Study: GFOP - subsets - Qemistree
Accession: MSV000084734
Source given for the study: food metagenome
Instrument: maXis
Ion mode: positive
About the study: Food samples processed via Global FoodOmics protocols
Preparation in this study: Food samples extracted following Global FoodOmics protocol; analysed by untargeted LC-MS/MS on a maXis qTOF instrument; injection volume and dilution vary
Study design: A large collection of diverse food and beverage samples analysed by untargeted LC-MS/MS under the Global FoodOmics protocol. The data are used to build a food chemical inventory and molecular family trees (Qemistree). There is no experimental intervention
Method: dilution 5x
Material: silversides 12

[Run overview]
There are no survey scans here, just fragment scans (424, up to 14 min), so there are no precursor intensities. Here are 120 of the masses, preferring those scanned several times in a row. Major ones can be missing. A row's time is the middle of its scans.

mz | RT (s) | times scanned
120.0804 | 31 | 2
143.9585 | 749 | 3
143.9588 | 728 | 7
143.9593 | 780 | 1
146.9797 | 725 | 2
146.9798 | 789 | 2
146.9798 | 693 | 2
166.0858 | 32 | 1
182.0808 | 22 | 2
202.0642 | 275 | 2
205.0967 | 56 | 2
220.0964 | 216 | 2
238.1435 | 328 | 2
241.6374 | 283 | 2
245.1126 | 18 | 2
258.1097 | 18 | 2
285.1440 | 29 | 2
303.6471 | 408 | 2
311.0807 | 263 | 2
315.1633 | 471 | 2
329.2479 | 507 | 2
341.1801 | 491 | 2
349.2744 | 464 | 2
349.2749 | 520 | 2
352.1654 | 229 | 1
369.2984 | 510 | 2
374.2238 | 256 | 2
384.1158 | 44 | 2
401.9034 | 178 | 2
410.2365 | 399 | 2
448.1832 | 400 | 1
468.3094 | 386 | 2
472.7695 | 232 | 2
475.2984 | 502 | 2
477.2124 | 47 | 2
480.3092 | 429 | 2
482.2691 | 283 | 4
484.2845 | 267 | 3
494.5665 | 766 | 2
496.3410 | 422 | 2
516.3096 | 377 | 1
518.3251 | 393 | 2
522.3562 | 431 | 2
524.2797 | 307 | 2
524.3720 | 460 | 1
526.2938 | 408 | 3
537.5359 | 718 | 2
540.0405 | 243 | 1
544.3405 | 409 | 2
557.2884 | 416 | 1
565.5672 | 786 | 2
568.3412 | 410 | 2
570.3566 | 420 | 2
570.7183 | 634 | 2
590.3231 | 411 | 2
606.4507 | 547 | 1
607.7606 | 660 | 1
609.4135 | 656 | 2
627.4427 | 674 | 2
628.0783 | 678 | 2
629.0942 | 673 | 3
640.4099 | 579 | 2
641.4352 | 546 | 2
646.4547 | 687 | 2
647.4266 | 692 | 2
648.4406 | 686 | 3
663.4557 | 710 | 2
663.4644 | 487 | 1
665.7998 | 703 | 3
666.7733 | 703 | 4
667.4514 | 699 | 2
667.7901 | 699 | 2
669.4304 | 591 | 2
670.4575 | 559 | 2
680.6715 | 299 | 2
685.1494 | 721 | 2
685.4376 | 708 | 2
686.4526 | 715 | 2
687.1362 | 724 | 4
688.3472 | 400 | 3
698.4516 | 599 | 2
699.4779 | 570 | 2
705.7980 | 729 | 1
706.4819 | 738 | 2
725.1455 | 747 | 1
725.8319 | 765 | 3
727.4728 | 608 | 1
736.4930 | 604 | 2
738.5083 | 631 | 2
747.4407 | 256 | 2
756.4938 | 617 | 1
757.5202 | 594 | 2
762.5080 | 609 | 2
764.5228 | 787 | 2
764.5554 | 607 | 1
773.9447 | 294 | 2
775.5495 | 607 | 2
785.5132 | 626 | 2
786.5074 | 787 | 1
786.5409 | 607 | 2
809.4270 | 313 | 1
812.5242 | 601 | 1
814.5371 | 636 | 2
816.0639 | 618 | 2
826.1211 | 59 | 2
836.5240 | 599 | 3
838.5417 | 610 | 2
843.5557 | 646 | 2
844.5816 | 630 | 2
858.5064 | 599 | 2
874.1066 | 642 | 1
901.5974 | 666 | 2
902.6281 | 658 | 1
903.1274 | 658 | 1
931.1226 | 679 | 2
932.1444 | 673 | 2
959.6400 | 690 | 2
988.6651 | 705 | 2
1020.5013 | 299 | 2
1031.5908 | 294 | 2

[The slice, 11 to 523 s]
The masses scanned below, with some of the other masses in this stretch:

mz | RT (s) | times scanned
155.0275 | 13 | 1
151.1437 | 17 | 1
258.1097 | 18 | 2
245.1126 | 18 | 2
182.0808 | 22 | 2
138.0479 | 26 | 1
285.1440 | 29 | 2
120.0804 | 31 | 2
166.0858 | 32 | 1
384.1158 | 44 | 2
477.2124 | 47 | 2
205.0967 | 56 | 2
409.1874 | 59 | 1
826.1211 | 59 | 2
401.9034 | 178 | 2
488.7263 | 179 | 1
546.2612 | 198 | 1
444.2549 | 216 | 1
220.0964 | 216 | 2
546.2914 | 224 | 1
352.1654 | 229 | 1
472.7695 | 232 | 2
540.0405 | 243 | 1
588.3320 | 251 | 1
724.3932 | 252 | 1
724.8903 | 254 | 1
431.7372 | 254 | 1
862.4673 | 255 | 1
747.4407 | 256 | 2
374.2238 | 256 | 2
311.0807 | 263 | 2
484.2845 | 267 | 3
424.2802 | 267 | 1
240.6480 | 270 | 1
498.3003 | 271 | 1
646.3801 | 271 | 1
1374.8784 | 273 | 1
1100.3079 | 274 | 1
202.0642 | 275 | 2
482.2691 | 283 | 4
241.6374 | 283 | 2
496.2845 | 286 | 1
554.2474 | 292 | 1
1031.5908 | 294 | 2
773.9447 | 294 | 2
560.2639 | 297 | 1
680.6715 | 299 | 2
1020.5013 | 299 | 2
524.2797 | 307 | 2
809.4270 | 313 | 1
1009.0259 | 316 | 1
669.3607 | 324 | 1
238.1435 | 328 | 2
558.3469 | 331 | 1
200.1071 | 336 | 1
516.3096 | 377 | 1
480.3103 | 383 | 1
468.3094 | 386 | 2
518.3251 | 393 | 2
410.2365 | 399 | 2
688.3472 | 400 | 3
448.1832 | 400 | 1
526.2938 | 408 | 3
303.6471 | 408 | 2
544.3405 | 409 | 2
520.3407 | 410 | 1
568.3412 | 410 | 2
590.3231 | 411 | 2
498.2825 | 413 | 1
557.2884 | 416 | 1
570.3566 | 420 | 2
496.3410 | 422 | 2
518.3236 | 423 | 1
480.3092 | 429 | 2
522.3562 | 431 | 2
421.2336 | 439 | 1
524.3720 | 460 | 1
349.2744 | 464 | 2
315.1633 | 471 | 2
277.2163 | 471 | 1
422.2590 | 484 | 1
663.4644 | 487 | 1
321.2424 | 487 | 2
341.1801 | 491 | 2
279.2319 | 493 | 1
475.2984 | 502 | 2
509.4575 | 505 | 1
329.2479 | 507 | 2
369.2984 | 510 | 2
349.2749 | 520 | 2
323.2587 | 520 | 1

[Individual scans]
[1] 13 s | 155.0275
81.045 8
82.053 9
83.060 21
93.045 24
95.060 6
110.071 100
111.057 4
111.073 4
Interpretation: By mass alone: 95.060 C5H7N2+, 93.045 C5H5N2+, 83.060 C4H7N2+, 81.045 C4H5N2+. Formula: undetermined. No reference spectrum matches.

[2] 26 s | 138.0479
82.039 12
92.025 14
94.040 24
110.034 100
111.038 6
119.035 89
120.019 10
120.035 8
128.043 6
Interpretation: Formula: undetermined. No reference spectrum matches.

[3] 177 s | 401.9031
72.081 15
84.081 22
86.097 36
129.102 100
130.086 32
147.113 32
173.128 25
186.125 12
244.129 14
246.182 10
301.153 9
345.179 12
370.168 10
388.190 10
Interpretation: By mass alone: 86.097 C5H12N+, 84.081 C5H10N+, 72.081 C4H10N+. Formula: undetermined. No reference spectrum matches.

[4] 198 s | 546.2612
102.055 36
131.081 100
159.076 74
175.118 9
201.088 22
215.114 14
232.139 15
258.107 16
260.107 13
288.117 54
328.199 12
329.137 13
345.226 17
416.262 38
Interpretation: By mass alone: 159.076 C6H11N2O3+, 102.055 C4H8NO2+. Formula: undetermined. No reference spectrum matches.

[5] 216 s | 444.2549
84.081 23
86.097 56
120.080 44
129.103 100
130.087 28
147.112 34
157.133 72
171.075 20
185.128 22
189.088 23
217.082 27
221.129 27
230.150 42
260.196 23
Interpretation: By mass alone: 147.112 C6H15N2O2+, 130.087 C6H12NO2+, 129.103 C6H13N2O+, 120.080 C8H10N+, 86.097 C5H12N+, 84.081 C5H10N+. Formula: undetermined. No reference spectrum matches.

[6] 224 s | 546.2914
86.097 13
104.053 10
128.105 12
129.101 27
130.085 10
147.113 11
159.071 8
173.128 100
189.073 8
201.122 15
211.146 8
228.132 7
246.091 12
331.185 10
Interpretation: By mass alone: 86.097 C5H12N+. Formula: undetermined. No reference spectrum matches.

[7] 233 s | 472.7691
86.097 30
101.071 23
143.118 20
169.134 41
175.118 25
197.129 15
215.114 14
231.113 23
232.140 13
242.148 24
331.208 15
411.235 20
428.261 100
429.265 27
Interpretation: By mass alone: 169.134 C9H17N2O+, 143.118 C7H15N2O+, 101.071 C4H9N2O+, 86.097 C5H12N+. Formula: undetermined. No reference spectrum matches.

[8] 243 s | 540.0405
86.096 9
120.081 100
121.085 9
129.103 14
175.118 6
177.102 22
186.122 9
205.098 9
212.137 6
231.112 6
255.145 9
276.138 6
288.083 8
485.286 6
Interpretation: By mass alone: 129.103 C6H13N2O+, 120.081 C8H10N+, 86.096 C5H12N+. Formula: undetermined. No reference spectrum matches.

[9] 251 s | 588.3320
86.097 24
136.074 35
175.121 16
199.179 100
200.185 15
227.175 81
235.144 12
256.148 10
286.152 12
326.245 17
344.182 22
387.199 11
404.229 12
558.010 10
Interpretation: By mass alone: 86.097 C5H12N+. Formula: undetermined. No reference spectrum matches.

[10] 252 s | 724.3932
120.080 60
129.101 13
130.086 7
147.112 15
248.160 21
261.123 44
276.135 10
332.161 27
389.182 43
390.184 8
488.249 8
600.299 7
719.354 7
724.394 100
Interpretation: By mass alone: 147.112 C6H15N2O2+, 130.086 C6H12NO2+, 120.080 C8H10N+. Formula: undetermined. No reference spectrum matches.

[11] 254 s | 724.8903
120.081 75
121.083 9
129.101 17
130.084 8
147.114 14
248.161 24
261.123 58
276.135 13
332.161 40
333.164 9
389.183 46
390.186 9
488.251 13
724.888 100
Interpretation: By mass alone: 120.081 C8H10N+. Formula: undetermined. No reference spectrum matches.

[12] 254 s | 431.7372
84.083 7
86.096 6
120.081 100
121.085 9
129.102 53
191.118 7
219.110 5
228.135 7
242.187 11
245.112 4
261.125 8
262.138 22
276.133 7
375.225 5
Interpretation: By mass alone: 120.081 C8H10N+, 86.096 C5H12N+. Formula: undetermined. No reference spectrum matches.

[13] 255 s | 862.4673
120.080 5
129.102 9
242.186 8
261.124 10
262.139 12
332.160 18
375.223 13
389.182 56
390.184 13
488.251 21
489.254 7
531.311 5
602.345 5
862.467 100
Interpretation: Ion formula probably C38H72NO20+. This ion alone may not settle the call. (p = 0.69).
Fragment ions: 120.080 C8H10N+ | 332.160 C19H24O5+• | 862.467 precursor

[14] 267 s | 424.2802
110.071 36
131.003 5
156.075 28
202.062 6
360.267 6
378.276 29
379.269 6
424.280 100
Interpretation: Likely formula C22H37N3O5 ([M+H]+, ion C22H38N3O5+). (p = 0.90). Class: Carboxylic acids and derivatives.
Structure candidates for C22H37N3O5 [M+H]+, most likely first: 20% O=C(O)CCCCCCCCCCCCCCC(=O)NC(Cc1cnc[nH]1)C(=O)O (in silico) | 80% not listed
Fragment ions: 110.071 C5H8N3+ | 202.062 C10H8N3O2+ | 378.276 C21H36N3O3+ | 424.280 precursor

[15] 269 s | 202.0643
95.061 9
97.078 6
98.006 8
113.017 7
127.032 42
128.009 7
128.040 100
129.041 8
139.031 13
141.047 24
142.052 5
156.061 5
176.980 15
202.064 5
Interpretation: [M+H]+ of C7H11N3O2S; best candidate, uncertain: Ovothiol A, Cn1cnc(S)c1CC(N)C(=O)O. (p = 0.56). Class: Carboxylic acids and derivatives.
Structure candidates for C7H11N3O2S [M+H]+, most likely first: 56% Ovothiol A, Cn1cnc(S)c1CC(N)C(=O)O | 6% Cn1cnc(CC(N)C(=O)O)c1S | 38% not listed
Fragment ions: 95.061 C5H7N2+ | 98.006 C4H4NS+ | 113.017 C4H5N2S+ | 127.032 C5H7N2S+ | 141.047 C6H9N2S+ | 202.064 precursor

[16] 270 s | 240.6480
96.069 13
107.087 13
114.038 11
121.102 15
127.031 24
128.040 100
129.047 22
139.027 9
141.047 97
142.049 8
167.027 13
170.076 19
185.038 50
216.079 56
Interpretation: Formula: undetermined. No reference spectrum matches.

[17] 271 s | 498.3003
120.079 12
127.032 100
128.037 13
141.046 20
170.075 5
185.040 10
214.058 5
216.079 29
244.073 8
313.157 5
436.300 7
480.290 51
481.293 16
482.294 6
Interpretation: Ion formula probably C25H44N3O5S+. (p = 0.73).
Fragment ions: 127.032 C5H7N2S+ | 170.075 C7H12N3S+ | 216.079 C8H14N3O2S+ | 244.073 C9H14N3O3S+ | 313.157 C15H25N2O3S+ | 436.300 C24H42N3O2S+ | 480.290 C25H42N3O4S+

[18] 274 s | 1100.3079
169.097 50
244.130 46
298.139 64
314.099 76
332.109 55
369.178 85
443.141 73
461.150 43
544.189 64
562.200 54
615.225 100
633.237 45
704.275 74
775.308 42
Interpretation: Formula: undetermined. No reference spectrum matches.

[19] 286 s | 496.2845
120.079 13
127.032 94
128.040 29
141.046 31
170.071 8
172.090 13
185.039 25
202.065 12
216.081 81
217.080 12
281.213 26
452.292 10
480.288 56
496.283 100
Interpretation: Precursor loses CO2 to 452.292. Formula candidates: C25H42N3O5S+, score 0.13. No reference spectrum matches.

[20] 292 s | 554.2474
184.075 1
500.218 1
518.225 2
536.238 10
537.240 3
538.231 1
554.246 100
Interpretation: Precursor loses H2O to 536.238, 2 H2O to 518.225. Formula: undetermined. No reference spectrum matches.

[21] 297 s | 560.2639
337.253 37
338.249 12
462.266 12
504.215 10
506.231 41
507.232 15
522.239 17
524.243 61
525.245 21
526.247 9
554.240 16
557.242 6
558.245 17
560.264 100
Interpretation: Precursor loses 2 H2O to 524.243, 3 H2O to 506.231. Formula: undetermined. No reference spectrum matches.

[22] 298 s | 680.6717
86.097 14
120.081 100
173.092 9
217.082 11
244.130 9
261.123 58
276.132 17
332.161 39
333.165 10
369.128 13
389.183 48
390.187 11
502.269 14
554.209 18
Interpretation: By mass alone: 120.081 C8H10N+, 86.097 C5H12N+. Formula: undetermined. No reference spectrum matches.

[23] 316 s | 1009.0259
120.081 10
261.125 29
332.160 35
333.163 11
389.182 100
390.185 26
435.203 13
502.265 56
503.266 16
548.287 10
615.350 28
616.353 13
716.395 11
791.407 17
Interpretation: By mass alone: 120.081 C8H10N+. Formula: undetermined. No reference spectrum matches.

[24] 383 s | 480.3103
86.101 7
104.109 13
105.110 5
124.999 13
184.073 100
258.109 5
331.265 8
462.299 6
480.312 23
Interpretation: Tentatively the lipid LPC 15:1 (C23H46NO7P, [M+H]+). (p = 0.55).
Fragment ions: 124.999 C2H6O4P+ | 184.073 C5H15NO4P+ | 258.109 C8H21NO6P+ | 462.299 C23H45NO6P+ | 480.312 precursor

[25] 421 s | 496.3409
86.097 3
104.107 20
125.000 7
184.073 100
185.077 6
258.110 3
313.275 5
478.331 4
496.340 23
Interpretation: Lipid: LPC 16:0 (C24H50NO7P, [M+H]+). Branching and the place of the chain on the backbone are not determined.
Fragment ions: 104.107 C5H14NO+ | 125.000 C2H6O4P+ | 184.073 C5H15NO4P+ | 313.275 C19H37O3+ | 478.331 C24H49NO6P+ | 496.340 precursor

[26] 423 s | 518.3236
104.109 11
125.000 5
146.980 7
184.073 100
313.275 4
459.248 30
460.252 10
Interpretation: Elutes with scan 25, and the two masses fit one molecule, C24H50NO7P, as [M+H]+ there and [M+Na]+ here. That would make the ion C24H50NNaO7P+.
Fragment ions: 459.248 C21H41NaO7P+

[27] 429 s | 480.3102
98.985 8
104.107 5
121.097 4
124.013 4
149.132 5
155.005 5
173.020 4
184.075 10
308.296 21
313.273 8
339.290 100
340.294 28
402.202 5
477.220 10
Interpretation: The ion is C23H47NO7P+. (p = 1.00). Class: Glycerophospholipids.
Fragment ions: 98.985 H4O4P+ | 104.107 C5H14NO+ | 149.132 C11H17+ | 173.020 C3H10O6P+ | 308.296 C20H38NO+ | 313.273 C19H37O3+ | 339.290 C21H39O3+

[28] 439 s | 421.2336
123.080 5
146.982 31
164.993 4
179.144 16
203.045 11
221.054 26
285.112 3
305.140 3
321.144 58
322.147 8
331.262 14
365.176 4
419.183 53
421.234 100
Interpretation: Likely formula C18H39O7P ([M+Na]+, ion C18H39NaO7P+). (p = 0.91). Class: Organic phosphoric acids and derivatives.
Structure candidates for C18H39O7P [M+Na]+, most likely first: 16% Tri(butoxyethyl)phosphate, CCCCOCCOP(=O)(OCCOCCCC)OCCOCCCC | 84% not listed
Fragment ions: 123.080 C8H11O+ | 146.982 C2H5NaO4P+ | 164.993 C2H7NaO5P+ | 203.045 C6H13NaO4P+ | 221.054 C6H15NaO5P+ | 321.144 C12H27NaO6P+ | 421.234 precursor

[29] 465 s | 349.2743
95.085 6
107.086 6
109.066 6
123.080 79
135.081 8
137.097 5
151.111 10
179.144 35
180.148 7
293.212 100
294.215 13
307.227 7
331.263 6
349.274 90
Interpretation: The ion is C22H37O3+. (p = 0.99).
Fragment ions: 95.085 C7H11+ | 107.086 C8H11+ | 123.080 C8H11O+ | 135.081 C9H11O+ | 137.097 C9H13O+ | 151.111 C10H15O+ | 179.144 C12H19O+ | 293.212 C18H29O3+ | 307.227 C19H31O3+ | 331.263 C22H35O2+ | 349.274 precursor

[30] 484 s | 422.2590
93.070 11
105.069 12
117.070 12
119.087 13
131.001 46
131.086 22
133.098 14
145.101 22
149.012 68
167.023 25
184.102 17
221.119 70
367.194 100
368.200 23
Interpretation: By mass alone: 145.101 C11H13+, 131.086 C10H11+, 117.070 C9H9+, 105.069 C8H9+, 93.070 C7H9+. Formula: undetermined. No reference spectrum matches.

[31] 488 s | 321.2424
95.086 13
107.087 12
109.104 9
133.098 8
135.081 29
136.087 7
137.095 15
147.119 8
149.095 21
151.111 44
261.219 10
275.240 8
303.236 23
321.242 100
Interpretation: The ion is C20H33O3+. (p = 1.00).
Structure candidates for C20H32O3 [M+H]+, most likely first: 44% 12,15-Epoxy-13,14-dimethyloctadeca-12,14,16-trienoic acid, CC=Cc1oc(CCCCCCCCCCC(=O)O)c(C)c1C | 7% 6-Oxocativic acid, CC1=CC(=O)C2C(C)(C)CCCC2(C)C1CCC(C)CC(=O)O | 49% not listed
Fragment ions: 95.086 C7H11+ | 135.081 C9H11O+ | 137.095 C9H13O+ | 151.111 C10H15O+ | 261.219 C18H29O+ | 321.242 precursor

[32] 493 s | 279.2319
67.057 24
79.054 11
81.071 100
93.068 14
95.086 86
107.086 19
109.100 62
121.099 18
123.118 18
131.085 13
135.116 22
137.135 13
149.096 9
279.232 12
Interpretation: The ion is C18H31O2+. (p = 1.00). Class: Fatty Acyls.
Fragment ions: 79.054 C6H7+ | 95.086 C7H11+ | 107.086 C8H11+ | 109.100 C8H13+ | 123.118 C9H15+ | 131.085 C10H11+ | 135.116 C10H15+ | 149.096 C10H13O+ | 279.232 precursor

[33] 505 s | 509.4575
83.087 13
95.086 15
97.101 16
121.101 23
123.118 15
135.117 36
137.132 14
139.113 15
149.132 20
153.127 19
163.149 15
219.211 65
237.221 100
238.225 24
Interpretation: The ion is C32H61O4+. (p = 1.00). Class: Fatty Acyls.
Fragment ions: 95.086 C7H11+ | 97.101 C7H13+ | 121.101 C9H13+ | 135.117 C10H15+ | 137.132 C10H17+ | 149.132 C11H17+ | 153.127 C10H17O+ | 163.149 C12H19+ | 219.211 C16H27+ | 237.221 C16H29O+

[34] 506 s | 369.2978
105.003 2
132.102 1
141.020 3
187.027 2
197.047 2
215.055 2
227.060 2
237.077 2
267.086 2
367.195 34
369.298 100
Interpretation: The ion is C20H42NaO4+. This ion alone may not settle the call.

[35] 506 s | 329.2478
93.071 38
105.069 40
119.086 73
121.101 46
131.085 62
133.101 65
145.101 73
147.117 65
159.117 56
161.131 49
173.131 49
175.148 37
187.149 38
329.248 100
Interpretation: Lipid FA 22:6 (C22H32O2, [M+H]+), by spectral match. Belongs to fatty acid.
Fragment ions: 93.071 C7H9+ | 105.069 C8H9+ | 119.086 C9H11+ | 121.101 C9H13+ | 131.085 C10H11+ | 133.101 C10H13+ | 145.101 C11H13+ | 147.117 C11H15+ | 159.117 C12H15+ | 161.131 C12H17+ | 173.131 C13H17+ | 175.148 C13H19+ | 187.149 C14H19+ | 329.248 precursor

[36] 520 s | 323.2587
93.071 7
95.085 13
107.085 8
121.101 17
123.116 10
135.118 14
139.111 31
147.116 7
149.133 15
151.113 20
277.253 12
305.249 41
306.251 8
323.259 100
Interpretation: Likely formula C20H34O3 ([M+H]+, ion C20H35O3+). (p = 0.98).
Structure candidates for C20H34O3 [M+H]+, most likely first: 47% CCCc1oc(CCCCCCCCCCC(=O)O)c(C)c1C | 4% CC1=C(CCC(C)CCCC(C)CC(=O)O)C(C)(C)CCC1=O | 49% not listed
Fragment ions: 95.085 C7H11+ | 107.085 C8H11+ | 121.101 C9H13+ | 123.116 C9H15+ | 135.118 C10H15+ | 139.111 C9H15O+ | 147.116 C11H15+ | 149.133 C11H17+ | 277.253 C19H33O+ | 305.249 C20H33O2+ | 323.259 precursor

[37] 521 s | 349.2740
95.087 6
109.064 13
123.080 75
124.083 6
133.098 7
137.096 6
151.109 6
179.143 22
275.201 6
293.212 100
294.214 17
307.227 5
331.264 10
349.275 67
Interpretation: Likely formula C22H36O3 ([M+H]+, ion C22H37O3+). (p = 0.80).
Structure candidates for C22H36O3 [M+H]+, most likely first: 24% CCCC=Cc1oc(CCCCCCCCCCC(=O)O)c(C)c1C | 76% not listed
Fragment ions: 109.064 C7H9O+ | 123.080 C8H11O+ | 137.096 C9H13O+ | 179.143 C12H19O+ | 275.201 C18H27O2+ | 293.212 C18H29O3+ | 307.227 C19H31O3+ | 331.264 C22H35O2+ | 349.275 precursor

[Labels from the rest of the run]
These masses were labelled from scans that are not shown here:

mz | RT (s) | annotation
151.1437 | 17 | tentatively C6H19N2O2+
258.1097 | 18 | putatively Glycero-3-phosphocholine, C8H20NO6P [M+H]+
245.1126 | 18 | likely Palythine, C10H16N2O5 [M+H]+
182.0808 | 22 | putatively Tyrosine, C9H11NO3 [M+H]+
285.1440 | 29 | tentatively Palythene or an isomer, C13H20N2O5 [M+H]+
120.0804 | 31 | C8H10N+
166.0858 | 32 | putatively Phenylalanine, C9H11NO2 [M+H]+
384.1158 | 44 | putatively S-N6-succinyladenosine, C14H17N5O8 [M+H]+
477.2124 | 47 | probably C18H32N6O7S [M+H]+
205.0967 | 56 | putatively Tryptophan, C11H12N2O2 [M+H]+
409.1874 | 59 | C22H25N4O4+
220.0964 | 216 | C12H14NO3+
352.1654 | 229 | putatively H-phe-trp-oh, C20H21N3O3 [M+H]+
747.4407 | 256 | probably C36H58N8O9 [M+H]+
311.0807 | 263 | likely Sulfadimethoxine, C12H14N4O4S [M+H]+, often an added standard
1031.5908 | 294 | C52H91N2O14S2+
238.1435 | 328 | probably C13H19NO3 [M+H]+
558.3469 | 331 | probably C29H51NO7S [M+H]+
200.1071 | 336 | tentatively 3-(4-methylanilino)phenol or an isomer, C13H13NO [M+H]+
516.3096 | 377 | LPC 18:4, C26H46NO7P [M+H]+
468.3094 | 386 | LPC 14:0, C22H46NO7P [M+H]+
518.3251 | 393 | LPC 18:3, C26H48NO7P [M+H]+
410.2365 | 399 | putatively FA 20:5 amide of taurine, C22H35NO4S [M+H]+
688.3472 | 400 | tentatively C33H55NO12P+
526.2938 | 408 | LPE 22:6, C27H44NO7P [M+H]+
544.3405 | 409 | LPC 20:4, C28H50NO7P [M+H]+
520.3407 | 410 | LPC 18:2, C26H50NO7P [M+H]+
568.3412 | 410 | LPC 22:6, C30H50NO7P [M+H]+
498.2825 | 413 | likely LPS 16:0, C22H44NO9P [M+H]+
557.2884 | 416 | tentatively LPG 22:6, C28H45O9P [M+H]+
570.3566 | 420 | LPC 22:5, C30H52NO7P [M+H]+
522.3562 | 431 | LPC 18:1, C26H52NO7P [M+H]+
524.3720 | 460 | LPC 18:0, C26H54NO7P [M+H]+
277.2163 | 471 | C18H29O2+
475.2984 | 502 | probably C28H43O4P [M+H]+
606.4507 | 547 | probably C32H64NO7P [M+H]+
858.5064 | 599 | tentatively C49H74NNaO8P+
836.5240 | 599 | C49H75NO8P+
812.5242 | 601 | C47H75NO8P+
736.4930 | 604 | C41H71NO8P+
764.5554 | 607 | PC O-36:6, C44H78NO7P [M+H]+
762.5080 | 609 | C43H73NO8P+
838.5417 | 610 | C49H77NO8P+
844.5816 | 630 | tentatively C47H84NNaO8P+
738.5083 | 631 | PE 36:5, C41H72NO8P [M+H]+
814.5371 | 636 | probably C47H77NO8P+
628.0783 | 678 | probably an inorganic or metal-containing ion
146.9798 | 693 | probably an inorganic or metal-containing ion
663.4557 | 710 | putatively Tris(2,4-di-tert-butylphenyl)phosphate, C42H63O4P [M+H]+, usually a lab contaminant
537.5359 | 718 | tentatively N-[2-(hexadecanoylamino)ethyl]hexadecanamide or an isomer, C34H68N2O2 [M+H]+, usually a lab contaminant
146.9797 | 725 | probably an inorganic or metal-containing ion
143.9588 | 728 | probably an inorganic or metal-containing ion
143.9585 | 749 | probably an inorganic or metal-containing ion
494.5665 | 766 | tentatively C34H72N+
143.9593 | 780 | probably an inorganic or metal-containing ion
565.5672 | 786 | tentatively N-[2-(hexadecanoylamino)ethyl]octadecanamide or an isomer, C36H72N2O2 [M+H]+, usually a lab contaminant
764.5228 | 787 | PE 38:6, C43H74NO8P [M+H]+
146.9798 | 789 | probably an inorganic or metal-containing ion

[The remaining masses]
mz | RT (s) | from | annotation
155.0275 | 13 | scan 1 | not assigned
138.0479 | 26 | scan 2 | not assigned
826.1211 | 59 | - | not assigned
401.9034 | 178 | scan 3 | not assigned
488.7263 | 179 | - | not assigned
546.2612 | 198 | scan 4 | not assigned
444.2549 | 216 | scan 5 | not assigned
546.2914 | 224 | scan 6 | not assigned
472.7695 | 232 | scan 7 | not assigned
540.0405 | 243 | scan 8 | not assigned
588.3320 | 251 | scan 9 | not assigned
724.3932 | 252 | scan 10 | not assigned
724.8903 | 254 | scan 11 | not assigned
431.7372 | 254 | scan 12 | not assigned
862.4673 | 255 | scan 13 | tentatively C38H72NO20+
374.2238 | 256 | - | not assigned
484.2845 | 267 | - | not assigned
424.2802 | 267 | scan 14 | probably C22H37N3O5 [M+H]+
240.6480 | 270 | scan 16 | not assigned
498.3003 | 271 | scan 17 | tentatively C25H44N3O5S+
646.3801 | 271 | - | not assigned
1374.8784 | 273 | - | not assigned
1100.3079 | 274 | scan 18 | not assigned
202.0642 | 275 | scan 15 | tentatively Ovothiol A, C7H11N3O2S [M+H]+
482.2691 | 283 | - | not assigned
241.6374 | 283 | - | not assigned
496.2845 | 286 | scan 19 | not assigned
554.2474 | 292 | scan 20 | not assigned
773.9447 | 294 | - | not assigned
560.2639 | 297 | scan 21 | not assigned
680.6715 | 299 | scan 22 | not assigned
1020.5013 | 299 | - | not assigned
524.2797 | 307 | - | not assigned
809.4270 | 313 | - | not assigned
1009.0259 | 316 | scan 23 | not assigned
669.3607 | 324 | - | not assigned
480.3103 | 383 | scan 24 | tentatively LPC 15:1, C23H46NO7P [M+H]+
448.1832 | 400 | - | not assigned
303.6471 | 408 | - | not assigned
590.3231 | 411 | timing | probably [M+Na]+ of the molecule that gives 568.3412 (LPC 22:6)
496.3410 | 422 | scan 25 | LPC 16:0, C24H50NO7P [M+H]+
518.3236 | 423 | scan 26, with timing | probably [M+Na]+ of the molecule that gives 496.3410 (LPC 16:0)
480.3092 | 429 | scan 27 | C23H47NO7P+
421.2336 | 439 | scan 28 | probably C18H39O7P [M+Na]+
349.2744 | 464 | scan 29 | C22H37O3+
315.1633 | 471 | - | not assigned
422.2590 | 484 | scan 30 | not assigned
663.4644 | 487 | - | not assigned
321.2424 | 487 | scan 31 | C20H33O3+
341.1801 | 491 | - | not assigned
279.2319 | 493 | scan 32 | C18H31O2+
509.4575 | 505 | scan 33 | C32H61O4+
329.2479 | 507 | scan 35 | putatively FA 22:6, C22H32O2 [M+H]+
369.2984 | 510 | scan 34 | probably C20H42NaO4+
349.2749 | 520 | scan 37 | probably C22H36O3 [M+H]+
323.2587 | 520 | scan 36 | probably C20H34O3 [M+H]+
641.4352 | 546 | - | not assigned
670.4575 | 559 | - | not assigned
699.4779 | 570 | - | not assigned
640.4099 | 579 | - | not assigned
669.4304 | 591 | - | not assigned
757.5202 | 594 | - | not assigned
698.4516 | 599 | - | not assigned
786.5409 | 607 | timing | probably [M+Na]+ of the molecule that gives 764.5554 (PC O-36:6)
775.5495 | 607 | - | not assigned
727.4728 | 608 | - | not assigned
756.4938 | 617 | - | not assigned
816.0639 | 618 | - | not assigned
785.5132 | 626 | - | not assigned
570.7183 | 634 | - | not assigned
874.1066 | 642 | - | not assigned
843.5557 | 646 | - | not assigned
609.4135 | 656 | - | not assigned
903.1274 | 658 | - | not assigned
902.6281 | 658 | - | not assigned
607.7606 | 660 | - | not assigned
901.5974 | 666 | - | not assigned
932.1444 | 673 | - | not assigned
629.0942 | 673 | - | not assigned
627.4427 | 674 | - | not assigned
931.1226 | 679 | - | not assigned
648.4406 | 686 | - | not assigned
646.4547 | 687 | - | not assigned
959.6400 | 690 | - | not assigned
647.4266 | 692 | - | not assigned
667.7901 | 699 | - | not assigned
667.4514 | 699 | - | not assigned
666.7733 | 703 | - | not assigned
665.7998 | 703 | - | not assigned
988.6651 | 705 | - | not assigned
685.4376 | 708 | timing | probably [M+Na]+ of the molecule that gives 663.4557 (putatively Tris(2,4-di-tert-butylphenyl)phosphate), usually a lab contaminant
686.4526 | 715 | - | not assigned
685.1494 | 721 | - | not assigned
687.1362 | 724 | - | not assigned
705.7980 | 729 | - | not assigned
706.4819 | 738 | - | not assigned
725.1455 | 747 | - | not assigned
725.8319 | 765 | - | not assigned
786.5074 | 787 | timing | probably [M+Na]+ of the molecule that gives 764.5228 (PE 38:6)

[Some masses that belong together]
- At 410 s, 2 masses probably come from one molecule, LPC 22:6 (C30H50NO7P): 568.3412 [M+H]+ and 590.3231 [M+Na]+.
- At 422 s, 2 masses probably come from one molecule, LPC 16:0 (C24H50NO7P): 496.3410 [M+H]+ and 518.3236 [M+Na]+.
- At 607 s, 2 masses probably come from one molecule, PC O-36:6 (C44H78NO7P): 764.5554 [M+H]+ and 786.5409 [M+Na]+.
- At 710 s, 2 masses probably come from one molecule, putatively Tris(2,4-di-tert-butylphenyl)phosphate (C42H63O4P), usually a lab contaminant: 663.4557 [M+H]+ and 685.4376 [M+Na]+.
- At 787 s, 2 masses probably come from one molecule, PE 38:6 (C43H74NO8P): 764.5228 [M+H]+ and 786.5074 [M+Na]+.